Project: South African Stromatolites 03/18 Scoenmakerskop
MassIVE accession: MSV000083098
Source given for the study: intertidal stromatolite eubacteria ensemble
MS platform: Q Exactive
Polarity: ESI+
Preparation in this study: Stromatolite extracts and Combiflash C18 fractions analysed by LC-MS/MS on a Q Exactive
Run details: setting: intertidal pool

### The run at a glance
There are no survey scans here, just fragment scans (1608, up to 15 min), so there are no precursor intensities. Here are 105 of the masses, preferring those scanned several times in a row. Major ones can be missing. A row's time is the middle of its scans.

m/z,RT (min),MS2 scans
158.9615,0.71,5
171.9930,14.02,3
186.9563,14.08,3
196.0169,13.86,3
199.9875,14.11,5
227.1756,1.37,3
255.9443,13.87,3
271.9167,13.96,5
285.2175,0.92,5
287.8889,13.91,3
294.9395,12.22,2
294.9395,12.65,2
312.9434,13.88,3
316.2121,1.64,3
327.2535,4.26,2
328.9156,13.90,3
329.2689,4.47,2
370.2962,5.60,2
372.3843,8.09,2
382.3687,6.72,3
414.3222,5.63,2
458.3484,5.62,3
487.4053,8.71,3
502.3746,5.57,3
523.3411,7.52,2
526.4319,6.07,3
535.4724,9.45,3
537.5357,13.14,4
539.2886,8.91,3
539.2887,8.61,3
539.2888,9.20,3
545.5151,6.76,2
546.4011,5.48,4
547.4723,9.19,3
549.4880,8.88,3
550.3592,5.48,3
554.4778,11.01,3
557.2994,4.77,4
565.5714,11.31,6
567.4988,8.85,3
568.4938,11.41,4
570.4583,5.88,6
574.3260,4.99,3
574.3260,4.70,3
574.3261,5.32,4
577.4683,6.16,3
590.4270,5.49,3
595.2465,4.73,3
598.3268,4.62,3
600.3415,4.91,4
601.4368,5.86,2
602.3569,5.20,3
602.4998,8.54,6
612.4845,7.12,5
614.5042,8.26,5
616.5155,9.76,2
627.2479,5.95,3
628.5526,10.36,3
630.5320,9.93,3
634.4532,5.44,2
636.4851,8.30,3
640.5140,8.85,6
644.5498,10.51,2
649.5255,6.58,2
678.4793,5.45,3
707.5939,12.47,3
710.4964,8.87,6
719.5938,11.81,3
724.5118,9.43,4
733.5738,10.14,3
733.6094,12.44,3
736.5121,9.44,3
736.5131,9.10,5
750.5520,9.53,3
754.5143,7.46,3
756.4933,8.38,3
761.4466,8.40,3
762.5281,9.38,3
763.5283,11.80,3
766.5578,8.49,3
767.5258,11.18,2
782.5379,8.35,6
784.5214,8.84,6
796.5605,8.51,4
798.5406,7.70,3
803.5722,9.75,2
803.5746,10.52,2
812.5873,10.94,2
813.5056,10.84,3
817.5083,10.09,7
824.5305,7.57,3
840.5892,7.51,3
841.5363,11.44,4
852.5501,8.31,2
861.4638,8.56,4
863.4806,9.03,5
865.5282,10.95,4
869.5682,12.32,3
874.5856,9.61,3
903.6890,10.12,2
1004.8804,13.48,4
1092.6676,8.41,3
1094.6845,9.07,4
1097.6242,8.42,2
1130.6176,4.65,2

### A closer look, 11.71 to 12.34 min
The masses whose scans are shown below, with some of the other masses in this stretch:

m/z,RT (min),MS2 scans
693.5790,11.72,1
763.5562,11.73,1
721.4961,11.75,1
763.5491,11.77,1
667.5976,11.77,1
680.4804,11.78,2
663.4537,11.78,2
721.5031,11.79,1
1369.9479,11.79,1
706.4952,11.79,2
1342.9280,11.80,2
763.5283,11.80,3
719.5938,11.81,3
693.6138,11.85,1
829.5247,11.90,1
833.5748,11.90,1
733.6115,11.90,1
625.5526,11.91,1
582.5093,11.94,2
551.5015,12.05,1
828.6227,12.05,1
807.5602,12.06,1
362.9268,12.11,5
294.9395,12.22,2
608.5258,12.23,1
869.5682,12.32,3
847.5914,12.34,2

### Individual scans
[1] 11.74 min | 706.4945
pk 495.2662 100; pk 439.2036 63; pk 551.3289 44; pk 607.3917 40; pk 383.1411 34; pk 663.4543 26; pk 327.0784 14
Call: Candidate ion formulas, none certain: C46H64N3O3+, score 0.14. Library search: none.

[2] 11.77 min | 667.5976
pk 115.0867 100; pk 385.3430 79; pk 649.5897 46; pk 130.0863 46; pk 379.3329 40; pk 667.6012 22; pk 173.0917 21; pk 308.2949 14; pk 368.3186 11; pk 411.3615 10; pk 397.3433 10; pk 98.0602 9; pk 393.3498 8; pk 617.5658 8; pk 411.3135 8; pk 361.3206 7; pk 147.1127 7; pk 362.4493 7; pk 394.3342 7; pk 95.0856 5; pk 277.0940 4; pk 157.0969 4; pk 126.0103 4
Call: Tentative composition C40H79N2O5+. Likely class: Carboxylic acids and derivatives.
Assigned peaks:
95.0856 = C7H11+
98.0602 = C5H8NO+
115.0867 = C5H11N2O+
130.0863 = C6H12NO2+
147.1127 = C6H15N2O2+
157.0969 = C7H13N2O2+
173.0917 = C7H13N2O3+
308.2949 = C20H38NO+
361.3206 = C23H41N2O+
379.3329 = C23H43N2O2+
385.3430 = C22H45N2O3+
393.3498 = C24H45N2O2+
397.3433 = C23H45N2O3+
649.5897 = C40H77N2O4+ (loss of H2O)
667.6012 = C40H79N2O5+ precursor
Ranked candidates for C40H78N2O5 [M+H]+:
CCCCCCCCCCCCCCCCC(=O)OC(CCCCCCCCC)CCCCCCCC(=O)NC(CCCN)C(=O)O 0.16
CCCCCCCCCCCCCCCC(=O)OC(CCCCCCCCCC)CCCCCCCC(=O)NC(CCCN)C(=O)O 0.06
not listed 0.78

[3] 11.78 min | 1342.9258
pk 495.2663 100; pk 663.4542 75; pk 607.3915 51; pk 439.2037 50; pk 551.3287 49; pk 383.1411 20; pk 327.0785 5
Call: Tentative composition C84H130NO8P2+. This ion alone may not settle the call. Much of the strong signal is not assigned to this ion.

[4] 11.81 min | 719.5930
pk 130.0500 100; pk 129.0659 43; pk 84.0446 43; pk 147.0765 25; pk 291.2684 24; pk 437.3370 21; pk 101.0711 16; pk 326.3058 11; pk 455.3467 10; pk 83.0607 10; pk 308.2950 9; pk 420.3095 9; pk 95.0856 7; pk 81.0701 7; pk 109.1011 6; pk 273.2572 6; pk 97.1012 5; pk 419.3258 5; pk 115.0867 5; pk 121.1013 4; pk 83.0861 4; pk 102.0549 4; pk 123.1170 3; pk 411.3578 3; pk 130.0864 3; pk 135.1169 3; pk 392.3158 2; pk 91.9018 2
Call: Tentative composition C43H79N2O6+.
Assigned peaks:
81.0701 = C6H9+
83.0607 = C4H7N2+
83.0861 = C6H11+
84.0446 = C4H6NO+
95.0856 = C7H11+
97.1012 = C7H13+
101.0711 = C4H9N2O+
109.1011 = C8H13+
115.0867 = C5H11N2O+
121.1013 = C9H13+
129.0659 = C5H9N2O2+
130.0500 = C5H8NO3+
147.0765 = C5H11N2O3+
273.2572 = C20H33+
291.2684 = C20H35O+
308.2950 = C20H38NO+
326.3058 = C20H40NO2+
419.3258 = C25H43N2O3+
420.3095 = C25H42NO4+
437.3370 = C25H45N2O4+
455.3467 = C25H47N2O5+
Ranked candidates for C43H78N2O6 [M+H]+:
CCCCCCCCC=CCCCCCCCC(=O)OC(CCCCCCCC=CCCCCCCCC)CC(=O)NC(CCC(N)=O)C(=O)O (in silico) 0.11
CCCCCCCCC=CCCCCCCCC(=O)OC(C=CCCCCCCCC)CCCCCCCCC(=O)NC(CCC(N)=O)C(=O)O (in silico) 0.03
CCCCCCC=CCCCCCCCC(=O)OC(CCCC=CCCCCCCCC)CCCCCCCC(=O)NC(CCC(N)=O)C(=O)O (in silico) 0.03
not listed 0.83

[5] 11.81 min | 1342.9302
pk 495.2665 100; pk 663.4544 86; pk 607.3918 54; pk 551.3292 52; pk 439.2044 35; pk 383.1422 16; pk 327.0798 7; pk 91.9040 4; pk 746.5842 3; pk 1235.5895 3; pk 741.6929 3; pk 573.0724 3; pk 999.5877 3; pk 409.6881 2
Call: Tentative composition C84H130NO8P2+. This ion alone may not settle the call. Much of the strong signal is not assigned to this ion.

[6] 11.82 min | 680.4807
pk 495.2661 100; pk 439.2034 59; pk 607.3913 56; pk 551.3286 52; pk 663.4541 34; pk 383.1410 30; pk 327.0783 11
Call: [M+NH4]+ of C42H63O4P, probably Tris(2,4-di-tert-butylphenyl)phosphate, CC(C)(C)c1ccc(OP(=O)(Oc2ccc(C(C)(C)C)cc2C(C)(C)C)Oc2ccc(C(C)(C)C)cc2C(C)(C)C)c(C(C)(C)C)c1.
Assigned peaks:
327.0783 = C18H16O4P+
383.1410 = C22H24O4P+
439.2034 = C26H32O4P+
495.2661 = C30H40O4P+ (loss of C12H27N)
551.3286 = C34H48O4P+ (loss of C8H19N)
607.3913 = C38H56O4P+ (loss of C4H11N)
663.4541 = C42H64O4P+ (loss of NH3)
Ranked candidates for C42H63O4P [M+NH4]+:
Tris(2,4-di-tert-butylphenyl)phosphate, CC(C)(C)c1ccc(OP(=O)(Oc2ccc(C(C)(C)C)cc2C(C)(C)C)Oc2ccc(C(C)(C)C)cc2C(C)(C)C)c(C(C)(C)C)c1 0.84
not listed 0.16

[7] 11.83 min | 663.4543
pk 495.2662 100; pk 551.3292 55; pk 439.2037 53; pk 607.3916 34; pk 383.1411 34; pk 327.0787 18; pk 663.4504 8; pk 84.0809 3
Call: Appears at about the same time as scan 6, and together they fit one molecule, C42H63O4P, as [M+NH4]+ there and [M+H]+ here. [M+H]+, C42H63O4P, CC(C)(C)c1ccc(OP(=O)(Oc2ccc(C(C)(C)C)cc2C(C)(C)C)Oc2ccc(C(C)(C)C)cc2C(C)(C)C)c(C(C)(C)C)c1, Tris(2,4-di-tert-butylphenyl)phosphate [level 2].
Assigned peaks:
383.1411 = C22H24O4P+
439.2037 = C26H32O4P+
495.2662 = C30H40O4P+ (loss of C12H24)
551.3292 = C34H48O4P+ (loss of C8H16)
607.3916 = C38H56O4P+ (loss of C4H8)
663.4504 = C42H64O4P+ precursor

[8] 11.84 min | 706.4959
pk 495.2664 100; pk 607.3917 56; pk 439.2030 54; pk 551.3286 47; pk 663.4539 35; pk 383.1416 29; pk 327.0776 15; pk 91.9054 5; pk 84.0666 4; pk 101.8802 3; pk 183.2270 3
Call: Candidate ion formulas, none certain: C46H64N3O3+, score 0.16. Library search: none.

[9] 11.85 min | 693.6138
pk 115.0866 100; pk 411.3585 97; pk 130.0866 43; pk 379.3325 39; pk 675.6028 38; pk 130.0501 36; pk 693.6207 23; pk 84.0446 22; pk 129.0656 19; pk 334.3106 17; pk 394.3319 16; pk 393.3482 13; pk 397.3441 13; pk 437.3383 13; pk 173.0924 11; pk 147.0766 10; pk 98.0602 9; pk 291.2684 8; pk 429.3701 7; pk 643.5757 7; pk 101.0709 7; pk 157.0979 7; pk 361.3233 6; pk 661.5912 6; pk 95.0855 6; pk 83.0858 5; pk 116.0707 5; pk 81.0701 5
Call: C42H81N2O5+; most likely C42H80N2O5 as [M+H]+. No structure assigned. Likely class: Carboxylic acids and derivatives.
Assigned peaks:
81.0701 = C6H9+
83.0858 = C6H11+
84.0446 = C4H6NO+
95.0855 = C7H11+
98.0602 = C5H8NO+
101.0709 = C4H9N2O+
115.0866 = C5H11N2O+
116.0707 = C5H10NO2+
129.0656 = C5H9N2O2+
130.0501 = C5H8NO3+
130.0866 = C6H12NO2+
147.0766 = C5H11N2O3+
157.0979 = C7H13N2O2+
173.0924 = C7H13N2O3+
291.2684 = C20H35O+
334.3106 = C22H40NO+
361.3233 = C23H41N2O+
379.3325 = C23H43N2O2+
393.3482 = C24H45N2O2+
394.3319 = C24H44NO3+
397.3441 = C23H45N2O3+
411.3585 = C24H47N2O3+
429.3701 = C24H49N2O4+
437.3383 = C25H45N2O4+
643.5757 = C41H75N2O3+
661.5912 = C41H77N2O4+ (loss of CH4O)
675.6028 = C42H79N2O4+ (loss of H2O)
693.6207 = C42H81N2O5+ precursor
Ranked candidates for C42H80N2O5 [M+H]+:
CCCCCCCCCCCCCCCC(CC(=O)NC(CCCN)C(=O)O)OC(=O)CCCCCCCCCC1CC1CCCCCC 0.08
CCCCCCCCC=CCCCCCCCC(=O)NCCCC(NC(=O)CC(O)CCCCCCCCCCCCCCC)C(=O)OC (in silico) 0.07
CCCCCCCCC=CCCCCCCCC(=O)OC(CCCCCCCCCCCCCCCC)CC(=O)NC(CCCN)C(=O)O (in silico) 0.03
not listed 0.82

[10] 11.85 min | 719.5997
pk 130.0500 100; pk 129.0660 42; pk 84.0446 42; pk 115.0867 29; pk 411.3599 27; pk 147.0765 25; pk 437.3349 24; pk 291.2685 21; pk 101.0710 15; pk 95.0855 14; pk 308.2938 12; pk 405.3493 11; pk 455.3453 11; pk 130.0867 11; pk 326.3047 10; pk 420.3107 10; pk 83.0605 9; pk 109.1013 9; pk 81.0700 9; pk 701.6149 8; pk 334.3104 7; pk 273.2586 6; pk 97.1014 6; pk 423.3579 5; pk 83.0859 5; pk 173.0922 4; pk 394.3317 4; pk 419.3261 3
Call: Small ions: 147.0765 C5H11N2O3+, 130.0867 C6H12NO2+, 130.0500 C5H8NO3+, 129.0660 C5H9N2O2+, 115.0867 C5H11N2O+, 109.1013 C8H13+, 101.0710 C4H9N2O+, 97.1014 C7H13+, 95.0855 C7H11+, 84.0446 C4H6NO+, 83.0605 C4H7N2+, 81.0700 C6H9+. Formula: undetermined. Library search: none.

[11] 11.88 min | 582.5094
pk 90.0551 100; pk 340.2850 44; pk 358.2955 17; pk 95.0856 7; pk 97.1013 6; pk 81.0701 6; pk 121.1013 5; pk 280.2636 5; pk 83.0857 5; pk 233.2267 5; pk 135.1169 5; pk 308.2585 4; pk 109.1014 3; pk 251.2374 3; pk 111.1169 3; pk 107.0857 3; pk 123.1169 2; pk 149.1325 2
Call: Ion formula C35H68NO5+; adduct and structure open. Likely class: Carboxylic acids and derivatives.
Assigned peaks:
81.0701 = C6H9+
83.0857 = C6H11+
90.0551 = C3H8NO2+
95.0856 = C7H11+
97.1013 = C7H13+
121.1013 = C9H13+
135.1169 = C10H15+
233.2267 = C17H29+
280.2636 = C18H34NO+
340.2850 = C20H38NO3+
358.2955 = C20H40NO4+

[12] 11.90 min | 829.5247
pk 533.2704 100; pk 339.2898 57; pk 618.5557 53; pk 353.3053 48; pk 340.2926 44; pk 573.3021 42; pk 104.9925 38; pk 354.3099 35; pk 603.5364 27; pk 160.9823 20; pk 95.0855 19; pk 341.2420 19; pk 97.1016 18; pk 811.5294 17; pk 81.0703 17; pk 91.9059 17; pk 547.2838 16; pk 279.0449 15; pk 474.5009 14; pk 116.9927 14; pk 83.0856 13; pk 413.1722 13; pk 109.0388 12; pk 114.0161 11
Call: Small ions: 97.1016 C7H13+, 95.0855 C7H11+, 83.0856 C6H11+, 81.0703 C6H9+. Formula: undetermined. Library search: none.

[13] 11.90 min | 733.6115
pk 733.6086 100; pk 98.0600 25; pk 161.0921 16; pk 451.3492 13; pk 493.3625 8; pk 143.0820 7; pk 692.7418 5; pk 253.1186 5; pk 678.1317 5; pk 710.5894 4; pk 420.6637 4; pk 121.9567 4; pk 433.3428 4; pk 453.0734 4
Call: Small ions: 161.0921 C6H13N2O3+, 143.0820 C6H11N2O2+, 98.0600 C5H8NO+. Formula: undetermined. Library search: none.

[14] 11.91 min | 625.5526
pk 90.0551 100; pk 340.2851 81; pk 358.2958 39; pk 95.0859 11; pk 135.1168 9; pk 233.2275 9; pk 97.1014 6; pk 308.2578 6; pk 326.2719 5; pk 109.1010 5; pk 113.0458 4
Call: C37H73N2O5+; most likely C37H69NO5 as [M+NH4]+. No structure assigned. Likely class: Carboxylic acids and derivatives.
Assigned peaks:
90.0551 = C3H8NO2+
95.0859 = C7H11+
97.1014 = C7H13+
109.1010 = C8H13+
135.1168 = C10H15+
233.2275 = C17H29+
308.2578 = C19H34NO2+
340.2851 = C20H38NO3+
358.2958 = C20H40NO4+
Ranked candidates for C37H69NO5 [M+NH4]+:
COC(=O)CNC(=O)CC(CCCCCCCCCCCC(C)C)OC(=O)CCC=CCCCCCCCCCC(C)C (in silico) 0.17
not listed 0.83

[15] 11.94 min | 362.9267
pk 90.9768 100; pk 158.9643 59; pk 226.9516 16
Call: Reads as salt cluster ion.

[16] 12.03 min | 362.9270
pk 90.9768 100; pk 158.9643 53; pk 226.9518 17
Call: Reads as salt cluster ion.

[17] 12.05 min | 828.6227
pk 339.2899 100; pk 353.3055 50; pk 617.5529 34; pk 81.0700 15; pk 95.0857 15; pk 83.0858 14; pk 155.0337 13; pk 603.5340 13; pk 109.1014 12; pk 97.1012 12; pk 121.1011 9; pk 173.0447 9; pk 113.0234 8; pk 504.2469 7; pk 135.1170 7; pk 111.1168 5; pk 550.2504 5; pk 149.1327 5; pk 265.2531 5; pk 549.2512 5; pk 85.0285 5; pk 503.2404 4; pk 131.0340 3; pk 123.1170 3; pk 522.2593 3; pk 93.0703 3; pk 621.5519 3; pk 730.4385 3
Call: Small ions: 149.1327 C11H17+, 135.1170 C10H15+, 121.1011 C9H13+, 113.0234 C5H5O3+, 111.1168 C8H15+, 109.1014 C8H13+, 97.1012 C7H13+, 95.0857 C7H11+, 83.0858 C6H11+, 81.0700 C6H9+. Formula: undetermined. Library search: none.

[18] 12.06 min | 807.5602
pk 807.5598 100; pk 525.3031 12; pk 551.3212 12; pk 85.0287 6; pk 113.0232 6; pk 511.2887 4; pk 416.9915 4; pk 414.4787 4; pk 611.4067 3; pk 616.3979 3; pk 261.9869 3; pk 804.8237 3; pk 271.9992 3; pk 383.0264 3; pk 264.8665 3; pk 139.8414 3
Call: Small ions: 113.0232 C5H5O3+, 85.0287 C4H5O2+. Formula: undetermined. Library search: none.

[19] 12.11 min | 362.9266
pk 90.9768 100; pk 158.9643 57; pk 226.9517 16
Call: Reads as salt cluster ion.

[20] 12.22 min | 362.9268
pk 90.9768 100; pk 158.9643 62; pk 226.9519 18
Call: Reads as salt cluster ion.

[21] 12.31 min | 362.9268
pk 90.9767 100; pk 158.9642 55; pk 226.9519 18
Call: Reads as salt cluster ion.

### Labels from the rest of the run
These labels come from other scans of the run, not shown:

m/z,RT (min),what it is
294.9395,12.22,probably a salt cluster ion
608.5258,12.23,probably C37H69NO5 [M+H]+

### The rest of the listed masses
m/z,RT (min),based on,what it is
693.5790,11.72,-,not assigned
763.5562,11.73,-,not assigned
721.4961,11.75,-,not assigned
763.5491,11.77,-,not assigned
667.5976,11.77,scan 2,tentatively C40H79N2O5+
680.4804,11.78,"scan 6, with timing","probably [M+NH4]+ of the molecule that gives 663.4537 (putatively Tris(2,4-di-tert-butylphenyl)phosphate), usually a lab contaminant"
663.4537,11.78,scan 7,"putatively Tris(2,4-di-tert-butylphenyl)phosphate, C42H63O4P [M+H]+, usually a lab contaminant"
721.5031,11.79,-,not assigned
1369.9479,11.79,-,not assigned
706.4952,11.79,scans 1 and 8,not assigned
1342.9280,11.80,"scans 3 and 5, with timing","probably [2M+NH4]+ of the molecule that gives 663.4537 (putatively Tris(2,4-di-tert-butylphenyl)phosphate), usually a lab contaminant"
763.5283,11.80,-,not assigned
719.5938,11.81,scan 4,tentatively C43H79N2O6+
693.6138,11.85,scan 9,probably C42H80N2O5 [M+H]+
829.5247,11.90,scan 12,not assigned
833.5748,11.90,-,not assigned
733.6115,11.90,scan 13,not assigned
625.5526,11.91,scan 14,probably C37H69NO5 [M+NH4]+
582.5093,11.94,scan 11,C35H68NO5+
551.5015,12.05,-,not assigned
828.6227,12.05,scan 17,not assigned
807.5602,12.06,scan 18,not assigned
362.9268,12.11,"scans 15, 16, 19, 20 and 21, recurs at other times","probably a salt cluster ion (perhaps background, or a peak's tail)"
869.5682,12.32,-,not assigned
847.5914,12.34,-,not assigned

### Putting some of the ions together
- At 11.78 min, 3 masses probably come from one molecule, putatively Tris(2,4-di-tert-butylphenyl)phosphate (C42H63O4P), usually a lab contaminant: 663.4537 [M+H]+, 680.4804 [M+NH4]+ and 1342.9280 [2M+NH4]+.